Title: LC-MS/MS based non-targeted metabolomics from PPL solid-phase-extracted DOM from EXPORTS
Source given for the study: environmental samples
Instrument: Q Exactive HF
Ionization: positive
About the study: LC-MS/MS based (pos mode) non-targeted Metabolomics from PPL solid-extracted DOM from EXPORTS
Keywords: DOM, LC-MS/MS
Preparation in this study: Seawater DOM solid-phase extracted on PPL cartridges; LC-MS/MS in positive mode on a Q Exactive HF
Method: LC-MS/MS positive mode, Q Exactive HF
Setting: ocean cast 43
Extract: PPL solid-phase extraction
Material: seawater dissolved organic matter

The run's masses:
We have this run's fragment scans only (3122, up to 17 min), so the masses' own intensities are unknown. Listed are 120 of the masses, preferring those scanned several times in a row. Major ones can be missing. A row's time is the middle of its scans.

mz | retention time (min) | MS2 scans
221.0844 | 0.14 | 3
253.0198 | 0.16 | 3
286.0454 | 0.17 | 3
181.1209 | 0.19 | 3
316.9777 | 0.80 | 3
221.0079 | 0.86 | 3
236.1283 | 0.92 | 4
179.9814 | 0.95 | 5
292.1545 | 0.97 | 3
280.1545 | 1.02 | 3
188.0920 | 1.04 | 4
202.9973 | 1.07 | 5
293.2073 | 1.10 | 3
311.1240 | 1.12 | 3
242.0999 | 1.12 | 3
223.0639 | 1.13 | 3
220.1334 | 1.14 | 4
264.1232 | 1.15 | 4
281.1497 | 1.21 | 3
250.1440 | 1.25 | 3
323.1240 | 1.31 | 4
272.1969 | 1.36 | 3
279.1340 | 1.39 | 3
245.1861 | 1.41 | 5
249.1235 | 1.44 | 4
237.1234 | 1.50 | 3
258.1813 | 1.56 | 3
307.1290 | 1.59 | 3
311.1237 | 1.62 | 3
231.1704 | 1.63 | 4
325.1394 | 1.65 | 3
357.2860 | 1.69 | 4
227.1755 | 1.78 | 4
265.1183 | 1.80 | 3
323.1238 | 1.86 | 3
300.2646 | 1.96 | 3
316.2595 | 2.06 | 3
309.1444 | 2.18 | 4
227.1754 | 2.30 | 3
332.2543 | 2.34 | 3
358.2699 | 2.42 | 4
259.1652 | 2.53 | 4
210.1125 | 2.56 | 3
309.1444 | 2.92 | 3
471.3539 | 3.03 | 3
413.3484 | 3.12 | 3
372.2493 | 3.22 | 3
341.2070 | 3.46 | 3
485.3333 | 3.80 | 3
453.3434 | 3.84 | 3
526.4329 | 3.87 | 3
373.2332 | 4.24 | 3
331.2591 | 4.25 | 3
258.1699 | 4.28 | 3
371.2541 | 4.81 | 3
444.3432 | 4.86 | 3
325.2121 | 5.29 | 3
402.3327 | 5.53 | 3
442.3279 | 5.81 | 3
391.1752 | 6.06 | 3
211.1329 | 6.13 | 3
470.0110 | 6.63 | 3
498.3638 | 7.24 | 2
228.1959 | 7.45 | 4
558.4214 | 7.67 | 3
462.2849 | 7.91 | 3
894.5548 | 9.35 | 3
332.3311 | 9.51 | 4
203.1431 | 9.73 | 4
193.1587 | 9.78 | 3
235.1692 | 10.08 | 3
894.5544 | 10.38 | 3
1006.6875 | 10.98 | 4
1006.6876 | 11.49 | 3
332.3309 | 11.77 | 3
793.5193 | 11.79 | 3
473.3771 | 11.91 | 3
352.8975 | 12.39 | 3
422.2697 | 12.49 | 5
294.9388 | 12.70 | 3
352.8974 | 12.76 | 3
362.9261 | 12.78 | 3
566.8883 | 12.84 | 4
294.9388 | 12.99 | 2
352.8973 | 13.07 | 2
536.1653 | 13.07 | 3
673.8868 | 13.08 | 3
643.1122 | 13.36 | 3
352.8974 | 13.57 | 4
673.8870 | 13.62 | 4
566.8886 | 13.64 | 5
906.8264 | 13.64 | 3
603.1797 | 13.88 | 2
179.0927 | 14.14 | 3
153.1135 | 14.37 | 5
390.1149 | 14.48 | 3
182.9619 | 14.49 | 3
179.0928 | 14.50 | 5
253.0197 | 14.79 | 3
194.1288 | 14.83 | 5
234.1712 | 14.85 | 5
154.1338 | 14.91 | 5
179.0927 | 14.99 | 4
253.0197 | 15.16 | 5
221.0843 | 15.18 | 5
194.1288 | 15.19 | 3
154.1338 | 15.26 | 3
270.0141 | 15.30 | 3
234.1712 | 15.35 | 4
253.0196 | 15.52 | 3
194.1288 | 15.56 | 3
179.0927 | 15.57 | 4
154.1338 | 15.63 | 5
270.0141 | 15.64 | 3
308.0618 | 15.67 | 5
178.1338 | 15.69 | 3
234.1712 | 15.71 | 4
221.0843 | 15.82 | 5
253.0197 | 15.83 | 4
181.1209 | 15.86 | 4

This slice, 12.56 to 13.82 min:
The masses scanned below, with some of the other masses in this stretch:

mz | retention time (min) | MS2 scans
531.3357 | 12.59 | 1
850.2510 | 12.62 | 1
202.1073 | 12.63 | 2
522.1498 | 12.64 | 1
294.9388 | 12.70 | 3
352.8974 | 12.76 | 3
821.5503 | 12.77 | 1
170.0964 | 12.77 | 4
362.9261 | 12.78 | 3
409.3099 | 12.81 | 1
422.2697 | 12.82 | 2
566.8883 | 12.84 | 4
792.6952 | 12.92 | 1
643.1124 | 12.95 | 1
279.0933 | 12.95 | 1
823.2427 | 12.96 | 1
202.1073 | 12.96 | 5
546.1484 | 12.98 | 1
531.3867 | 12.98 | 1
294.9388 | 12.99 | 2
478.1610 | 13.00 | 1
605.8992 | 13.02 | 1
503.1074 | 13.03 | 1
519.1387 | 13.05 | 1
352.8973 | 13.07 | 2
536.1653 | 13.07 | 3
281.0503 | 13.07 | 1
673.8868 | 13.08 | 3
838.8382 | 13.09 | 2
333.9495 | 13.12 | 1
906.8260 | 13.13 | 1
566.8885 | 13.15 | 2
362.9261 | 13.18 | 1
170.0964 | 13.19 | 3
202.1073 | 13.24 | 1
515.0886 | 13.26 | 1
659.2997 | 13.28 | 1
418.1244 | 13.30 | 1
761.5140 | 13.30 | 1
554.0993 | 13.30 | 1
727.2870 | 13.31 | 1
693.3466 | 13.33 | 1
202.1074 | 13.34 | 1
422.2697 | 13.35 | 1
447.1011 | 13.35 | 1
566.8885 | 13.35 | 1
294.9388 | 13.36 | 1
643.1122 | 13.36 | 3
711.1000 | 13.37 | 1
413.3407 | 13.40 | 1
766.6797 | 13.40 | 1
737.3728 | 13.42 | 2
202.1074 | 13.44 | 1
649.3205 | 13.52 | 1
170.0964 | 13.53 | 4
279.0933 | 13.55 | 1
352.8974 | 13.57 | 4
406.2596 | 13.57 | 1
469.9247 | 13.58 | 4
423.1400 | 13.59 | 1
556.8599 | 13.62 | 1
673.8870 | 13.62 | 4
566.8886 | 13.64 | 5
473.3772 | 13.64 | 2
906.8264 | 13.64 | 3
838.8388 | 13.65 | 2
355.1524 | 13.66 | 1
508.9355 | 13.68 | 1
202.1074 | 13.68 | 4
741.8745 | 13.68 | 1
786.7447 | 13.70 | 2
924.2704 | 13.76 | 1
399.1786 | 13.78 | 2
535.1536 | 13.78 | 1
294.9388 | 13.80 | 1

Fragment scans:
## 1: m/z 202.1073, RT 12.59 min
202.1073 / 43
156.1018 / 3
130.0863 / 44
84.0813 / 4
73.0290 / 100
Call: Ion formula C9H16NO4+; adduct and structure open.
Fragment ions: 73.0290 = C3H5O2+ (loss of C6H11NO2) | 130.0863 = C6H12NO2+ (loss of C3H4O2) | 202.1073 = precursor

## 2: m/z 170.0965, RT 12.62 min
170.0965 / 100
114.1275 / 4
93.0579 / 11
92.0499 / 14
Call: Ion formula C12H12N+; adduct and structure open. Likely class: Benzene and substituted derivatives.
Fragment ions: 92.0499 = C6H6N+ (loss of C6H6) | 93.0579 = C6H7N+• | 170.0965 = precursor

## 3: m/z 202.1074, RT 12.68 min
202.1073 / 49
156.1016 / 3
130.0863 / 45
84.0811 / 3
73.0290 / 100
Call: Ion formula C9H16NO4+; adduct and structure open.
Fragment ions: 73.0290 = C3H5O2+ (loss of C6H11NO2) | 130.0863 = C6H12NO2+ (loss of C3H4O2) | 202.1073 = precursor

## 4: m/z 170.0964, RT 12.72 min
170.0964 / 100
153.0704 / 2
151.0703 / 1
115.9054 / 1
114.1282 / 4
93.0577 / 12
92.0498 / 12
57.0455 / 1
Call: Ion formula C12H12N+; adduct and structure open.
Fragment ions: 92.0498 = C6H6N+ (loss of C6H6) | 93.0577 = C6H7N+• | 153.0704 = C12H9+ (loss of NH3) | 170.0964 = precursor

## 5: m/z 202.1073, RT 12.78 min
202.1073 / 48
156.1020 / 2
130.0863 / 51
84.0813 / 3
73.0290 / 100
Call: Ion formula C9H16NO4+; adduct and structure open.
Fragment ions: 73.0290 = C3H5O2+ (loss of C6H11NO2) | 130.0863 = C6H12NO2+ (loss of C3H4O2) | 202.1073 = precursor

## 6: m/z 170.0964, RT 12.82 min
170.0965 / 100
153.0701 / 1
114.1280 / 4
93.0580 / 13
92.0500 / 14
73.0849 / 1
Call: Ion formula C12H12N+; adduct and structure open. Likely class: Benzene and substituted derivatives.
Fragment ions: 92.0500 = C6H6N+ (loss of C6H6) | 93.0580 = C6H7N+• | 153.0701 = C12H9+ (loss of NH3) | 170.0965 = precursor

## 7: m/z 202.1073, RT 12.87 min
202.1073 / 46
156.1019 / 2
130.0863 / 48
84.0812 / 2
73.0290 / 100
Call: Ion formula C9H16NO4+; adduct and structure open. Likely class: Carboxylic acids and derivatives.
Fragment ions: 73.0290 = C3H5O2+ (loss of C6H11NO2) | 130.0863 = C6H12NO2+ (loss of C3H4O2) | 202.1073 = precursor

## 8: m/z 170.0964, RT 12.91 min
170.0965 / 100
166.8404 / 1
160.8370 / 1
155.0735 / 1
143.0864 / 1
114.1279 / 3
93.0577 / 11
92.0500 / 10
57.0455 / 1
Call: Ion formula C12H12N+; adduct and structure open.
Fragment ions: 92.0500 = C6H6N+ (loss of C6H6) | 93.0577 = C6H7N+• | 143.0864 = C11H11+ (loss of HCN) | 170.0965 = precursor

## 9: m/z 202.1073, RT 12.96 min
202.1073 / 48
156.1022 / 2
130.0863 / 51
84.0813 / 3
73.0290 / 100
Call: Ion formula C9H16NO4+; adduct and structure open.
Fragment ions: 73.0290 = C3H5O2+ (loss of C6H11NO2) | 130.0863 = C6H12NO2+ (loss of C3H4O2) | 202.1073 = precursor

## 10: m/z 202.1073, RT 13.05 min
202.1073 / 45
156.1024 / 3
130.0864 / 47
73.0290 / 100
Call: Ion formula C9H16NO4+; adduct and structure open.
Fragment ions: 73.0290 = C3H5O2+ (loss of C6H11NO2) | 130.0864 = C6H12NO2+ (loss of C3H4O2) | 202.1073 = precursor

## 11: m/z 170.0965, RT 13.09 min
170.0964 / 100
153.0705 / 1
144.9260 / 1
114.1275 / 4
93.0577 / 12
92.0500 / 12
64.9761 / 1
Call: Ion formula C12H12N+; adduct and structure open.
Fragment ions: 92.0500 = C6H6N+ (loss of C6H6) | 93.0577 = C6H7N+• | 153.0705 = C12H9+ (loss of NH3) | 170.0964 = precursor

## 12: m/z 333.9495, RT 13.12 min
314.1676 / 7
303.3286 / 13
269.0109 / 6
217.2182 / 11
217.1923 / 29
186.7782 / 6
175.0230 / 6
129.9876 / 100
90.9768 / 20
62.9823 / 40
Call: Reads as inorganic or metal-containing ion.

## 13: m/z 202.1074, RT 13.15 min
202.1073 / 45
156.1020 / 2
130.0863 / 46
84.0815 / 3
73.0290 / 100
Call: Ion formula C9H16NO4+; adduct and structure open.
Fragment ions: 73.0290 = C3H5O2+ (loss of C6H11NO2) | 130.0863 = C6H12NO2+ (loss of C3H4O2) | 202.1073 = precursor

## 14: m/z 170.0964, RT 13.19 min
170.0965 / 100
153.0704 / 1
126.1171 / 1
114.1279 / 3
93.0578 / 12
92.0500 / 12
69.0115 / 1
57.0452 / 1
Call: Ion formula C12H12N+; adduct and structure open.
Fragment ions: 92.0500 = C6H6N+ (loss of C6H6) | 93.0578 = C6H7N+• | 153.0704 = C12H9+ (loss of NH3) | 170.0965 = precursor

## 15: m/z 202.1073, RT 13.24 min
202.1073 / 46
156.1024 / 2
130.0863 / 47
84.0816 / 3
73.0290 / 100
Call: Ion formula C9H16NO4+; adduct and structure open. Likely class: Carboxylic acids and derivatives.
Fragment ions: 73.0290 = C3H5O2+ (loss of C6H11NO2) | 130.0863 = C6H12NO2+ (loss of C3H4O2) | 202.1073 = precursor

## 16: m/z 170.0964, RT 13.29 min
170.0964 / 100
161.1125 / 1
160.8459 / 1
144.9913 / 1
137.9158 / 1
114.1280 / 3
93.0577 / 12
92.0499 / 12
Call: Ion formula C12H12N+; adduct and structure open.
Fragment ions: 92.0499 = C6H6N+ (loss of C6H6) | 93.0577 = C6H7N+• | 170.0964 = precursor

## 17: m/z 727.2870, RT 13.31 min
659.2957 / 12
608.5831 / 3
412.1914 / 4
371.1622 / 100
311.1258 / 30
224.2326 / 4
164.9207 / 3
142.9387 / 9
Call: Tentative formulas, best first: C39H49ClN4NaO2S2+, score 0.10. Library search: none.

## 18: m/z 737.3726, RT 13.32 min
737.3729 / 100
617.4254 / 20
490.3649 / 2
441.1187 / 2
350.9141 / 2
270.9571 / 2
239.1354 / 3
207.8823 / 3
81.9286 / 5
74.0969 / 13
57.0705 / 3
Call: Fragments with one fitting formula: 74.0969 C4H12N+, 57.0705 C4H9+. No formula scored well. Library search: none.

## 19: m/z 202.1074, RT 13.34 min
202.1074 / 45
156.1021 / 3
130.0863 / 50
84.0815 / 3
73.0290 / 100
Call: Ion formula C9H16NO4+; adduct and structure open.
Fragment ions: 73.0290 = C3H5O2+ (loss of C6H11NO2) | 130.0863 = C6H12NO2+ (loss of C3H4O2) | 202.1074 = precursor

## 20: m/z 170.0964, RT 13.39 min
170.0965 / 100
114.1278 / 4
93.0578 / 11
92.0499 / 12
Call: Ion formula C12H12N+; adduct and structure open.
Fragment ions: 92.0499 = C6H6N+ (loss of C6H6) | 93.0578 = C6H7N+• | 170.0965 = precursor

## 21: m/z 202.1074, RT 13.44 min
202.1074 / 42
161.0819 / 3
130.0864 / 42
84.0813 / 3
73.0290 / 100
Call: Ion formula C9H16NO4+; adduct and structure open. Likely class: Carboxylic acids and derivatives.
Fragment ions: 73.0290 = C3H5O2+ (loss of C6H11NO2) | 130.0864 = C6H12NO2+ (loss of C3H4O2) | 202.1074 = precursor

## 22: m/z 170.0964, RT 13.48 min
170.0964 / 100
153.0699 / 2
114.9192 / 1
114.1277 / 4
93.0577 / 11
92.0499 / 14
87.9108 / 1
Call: Ion formula C12H12N+; adduct and structure open.
Fragment ions: 92.0499 = C6H6N+ (loss of C6H6) | 93.0577 = C6H7N+• | 153.0699 = C12H9+ (loss of NH3) | 170.0964 = precursor

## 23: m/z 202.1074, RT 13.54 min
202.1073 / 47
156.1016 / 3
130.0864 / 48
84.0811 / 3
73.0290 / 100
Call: Ion formula C9H16NO4+; adduct and structure open. Likely class: Carboxylic acids and derivatives.
Fragment ions: 73.0290 = C3H5O2+ (loss of C6H11NO2) | 130.0864 = C6H12NO2+ (loss of C3H4O2) | 202.1073 = precursor

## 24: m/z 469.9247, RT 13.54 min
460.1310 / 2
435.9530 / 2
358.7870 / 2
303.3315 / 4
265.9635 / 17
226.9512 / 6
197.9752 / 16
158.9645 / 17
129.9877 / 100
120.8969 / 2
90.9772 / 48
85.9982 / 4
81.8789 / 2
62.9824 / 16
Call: Reads as inorganic or metal-containing ion.

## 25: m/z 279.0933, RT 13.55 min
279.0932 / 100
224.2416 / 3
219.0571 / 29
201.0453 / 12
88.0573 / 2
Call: Tentative composition C18H16OP+. This scan alone may not settle the call.

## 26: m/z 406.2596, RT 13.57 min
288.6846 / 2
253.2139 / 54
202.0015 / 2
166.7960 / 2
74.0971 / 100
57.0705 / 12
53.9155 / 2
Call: Fragments with one fitting formula: 74.0971 C4H12N+, 57.0705 C4H9+. No formula scored well. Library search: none.

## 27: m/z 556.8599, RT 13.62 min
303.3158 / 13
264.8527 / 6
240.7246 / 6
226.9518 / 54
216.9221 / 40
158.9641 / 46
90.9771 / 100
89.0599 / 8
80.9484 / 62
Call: Reads as inorganic or metal-containing ion.

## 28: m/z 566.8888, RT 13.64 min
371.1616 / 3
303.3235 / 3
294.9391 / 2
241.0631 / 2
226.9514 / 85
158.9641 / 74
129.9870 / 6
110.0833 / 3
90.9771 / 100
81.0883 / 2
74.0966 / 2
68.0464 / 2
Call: Reads as salt cluster ion.

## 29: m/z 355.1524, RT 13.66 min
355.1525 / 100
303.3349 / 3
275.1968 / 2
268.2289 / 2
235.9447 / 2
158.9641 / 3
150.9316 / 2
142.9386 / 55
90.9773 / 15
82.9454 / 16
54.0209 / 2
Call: Reads as siloxane background ion. This scan alone may not settle the call.

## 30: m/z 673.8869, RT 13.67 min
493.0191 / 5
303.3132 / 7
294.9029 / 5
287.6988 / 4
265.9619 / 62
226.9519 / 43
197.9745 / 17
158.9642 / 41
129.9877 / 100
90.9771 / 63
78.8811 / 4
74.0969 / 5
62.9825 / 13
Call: Reads as inorganic or metal-containing ion.

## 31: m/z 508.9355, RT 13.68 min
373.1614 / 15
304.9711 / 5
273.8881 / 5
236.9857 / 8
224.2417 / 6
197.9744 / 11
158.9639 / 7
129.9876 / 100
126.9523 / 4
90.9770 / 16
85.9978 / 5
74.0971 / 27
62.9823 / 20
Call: Reads as inorganic or metal-containing ion.

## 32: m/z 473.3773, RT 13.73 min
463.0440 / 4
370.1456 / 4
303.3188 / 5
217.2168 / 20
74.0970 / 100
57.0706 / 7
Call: Fragments with one fitting formula: 74.0970 C4H12N+. Tentative formulas, best first: C26H53N2O3S+, score 0.24. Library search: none.

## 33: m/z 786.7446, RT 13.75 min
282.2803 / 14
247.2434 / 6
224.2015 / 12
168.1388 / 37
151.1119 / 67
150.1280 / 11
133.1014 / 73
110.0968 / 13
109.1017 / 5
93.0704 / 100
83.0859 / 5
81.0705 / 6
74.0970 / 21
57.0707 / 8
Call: Fragments with one fitting formula: 168.1388 C10H18NO+, 151.1119 C10H15O+, 150.1280 C10H16N+, 133.1014 C10H13+, 110.0968 C7H12N+, 93.0704 C7H9+, 83.0859 C6H11+, 81.0705 C6H9+, 74.0970 C4H12N+. No formula scored well. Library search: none.

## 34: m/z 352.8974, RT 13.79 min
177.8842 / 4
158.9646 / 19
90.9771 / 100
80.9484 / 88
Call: Reads as inorganic or metal-containing ion.

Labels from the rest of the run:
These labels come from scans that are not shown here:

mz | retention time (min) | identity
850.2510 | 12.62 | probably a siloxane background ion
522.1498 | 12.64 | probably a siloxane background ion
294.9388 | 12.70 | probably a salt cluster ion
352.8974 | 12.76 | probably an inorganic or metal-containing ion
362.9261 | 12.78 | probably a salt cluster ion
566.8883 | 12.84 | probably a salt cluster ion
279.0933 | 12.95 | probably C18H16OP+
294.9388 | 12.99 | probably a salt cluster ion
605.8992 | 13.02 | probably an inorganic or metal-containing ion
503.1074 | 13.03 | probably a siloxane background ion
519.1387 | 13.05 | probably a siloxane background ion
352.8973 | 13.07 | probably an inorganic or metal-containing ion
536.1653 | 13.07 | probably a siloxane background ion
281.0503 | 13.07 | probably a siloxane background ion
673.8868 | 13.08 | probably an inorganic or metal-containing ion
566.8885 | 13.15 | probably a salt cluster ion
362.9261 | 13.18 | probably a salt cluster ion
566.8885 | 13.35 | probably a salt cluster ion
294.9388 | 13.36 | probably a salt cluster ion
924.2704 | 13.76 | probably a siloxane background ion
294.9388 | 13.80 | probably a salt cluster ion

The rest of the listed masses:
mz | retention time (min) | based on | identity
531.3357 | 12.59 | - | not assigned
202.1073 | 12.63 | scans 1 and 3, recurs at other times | C9H16NO4+ (perhaps background, or a peak's tail)
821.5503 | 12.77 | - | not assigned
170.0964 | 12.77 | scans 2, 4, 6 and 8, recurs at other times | C12H12N+ (perhaps background, or a peak's tail)
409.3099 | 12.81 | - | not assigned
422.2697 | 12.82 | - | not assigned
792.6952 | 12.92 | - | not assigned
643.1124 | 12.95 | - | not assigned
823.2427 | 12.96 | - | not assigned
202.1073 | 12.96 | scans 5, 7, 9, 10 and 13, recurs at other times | C9H16NO4+ (perhaps background, or a peak's tail)
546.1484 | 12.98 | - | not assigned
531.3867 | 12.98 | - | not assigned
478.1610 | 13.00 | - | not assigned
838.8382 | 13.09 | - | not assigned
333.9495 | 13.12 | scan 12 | probably an inorganic or metal-containing ion
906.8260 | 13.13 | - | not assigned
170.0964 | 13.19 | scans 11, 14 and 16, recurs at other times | C12H12N+ (perhaps background, or a peak's tail)
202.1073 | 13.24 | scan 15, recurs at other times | C9H16NO4+ (perhaps background, or a peak's tail)
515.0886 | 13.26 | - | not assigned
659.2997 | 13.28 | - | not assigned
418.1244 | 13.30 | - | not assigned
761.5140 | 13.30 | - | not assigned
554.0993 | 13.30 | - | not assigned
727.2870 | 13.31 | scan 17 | not assigned
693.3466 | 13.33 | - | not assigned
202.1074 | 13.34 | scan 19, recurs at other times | C9H16NO4+ (perhaps background, or a peak's tail)
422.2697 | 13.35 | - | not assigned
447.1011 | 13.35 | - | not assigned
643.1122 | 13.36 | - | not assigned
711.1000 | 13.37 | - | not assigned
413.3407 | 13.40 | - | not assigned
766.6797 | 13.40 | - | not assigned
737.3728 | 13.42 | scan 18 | not assigned
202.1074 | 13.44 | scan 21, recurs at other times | C9H16NO4+ (perhaps background, or a peak's tail)
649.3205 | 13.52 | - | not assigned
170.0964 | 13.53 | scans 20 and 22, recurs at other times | C12H12N+ (perhaps background, or a peak's tail)
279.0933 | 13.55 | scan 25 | tentatively C18H16OP+
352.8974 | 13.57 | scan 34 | probably an inorganic or metal-containing ion
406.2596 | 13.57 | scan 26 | not assigned
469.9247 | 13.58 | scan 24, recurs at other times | probably an inorganic or metal-containing ion (perhaps background, or a peak's tail)
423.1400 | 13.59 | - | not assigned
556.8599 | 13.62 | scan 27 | probably an inorganic or metal-containing ion
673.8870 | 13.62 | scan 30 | probably an inorganic or metal-containing ion
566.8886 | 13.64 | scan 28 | probably a salt cluster ion
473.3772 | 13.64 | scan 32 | not assigned
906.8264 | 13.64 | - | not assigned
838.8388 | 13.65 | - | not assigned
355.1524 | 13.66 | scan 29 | probably a siloxane background ion
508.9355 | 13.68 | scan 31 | probably an inorganic or metal-containing ion
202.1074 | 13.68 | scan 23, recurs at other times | C9H16NO4+ (perhaps background, or a peak's tail)
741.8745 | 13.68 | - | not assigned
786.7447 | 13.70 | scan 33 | not assigned
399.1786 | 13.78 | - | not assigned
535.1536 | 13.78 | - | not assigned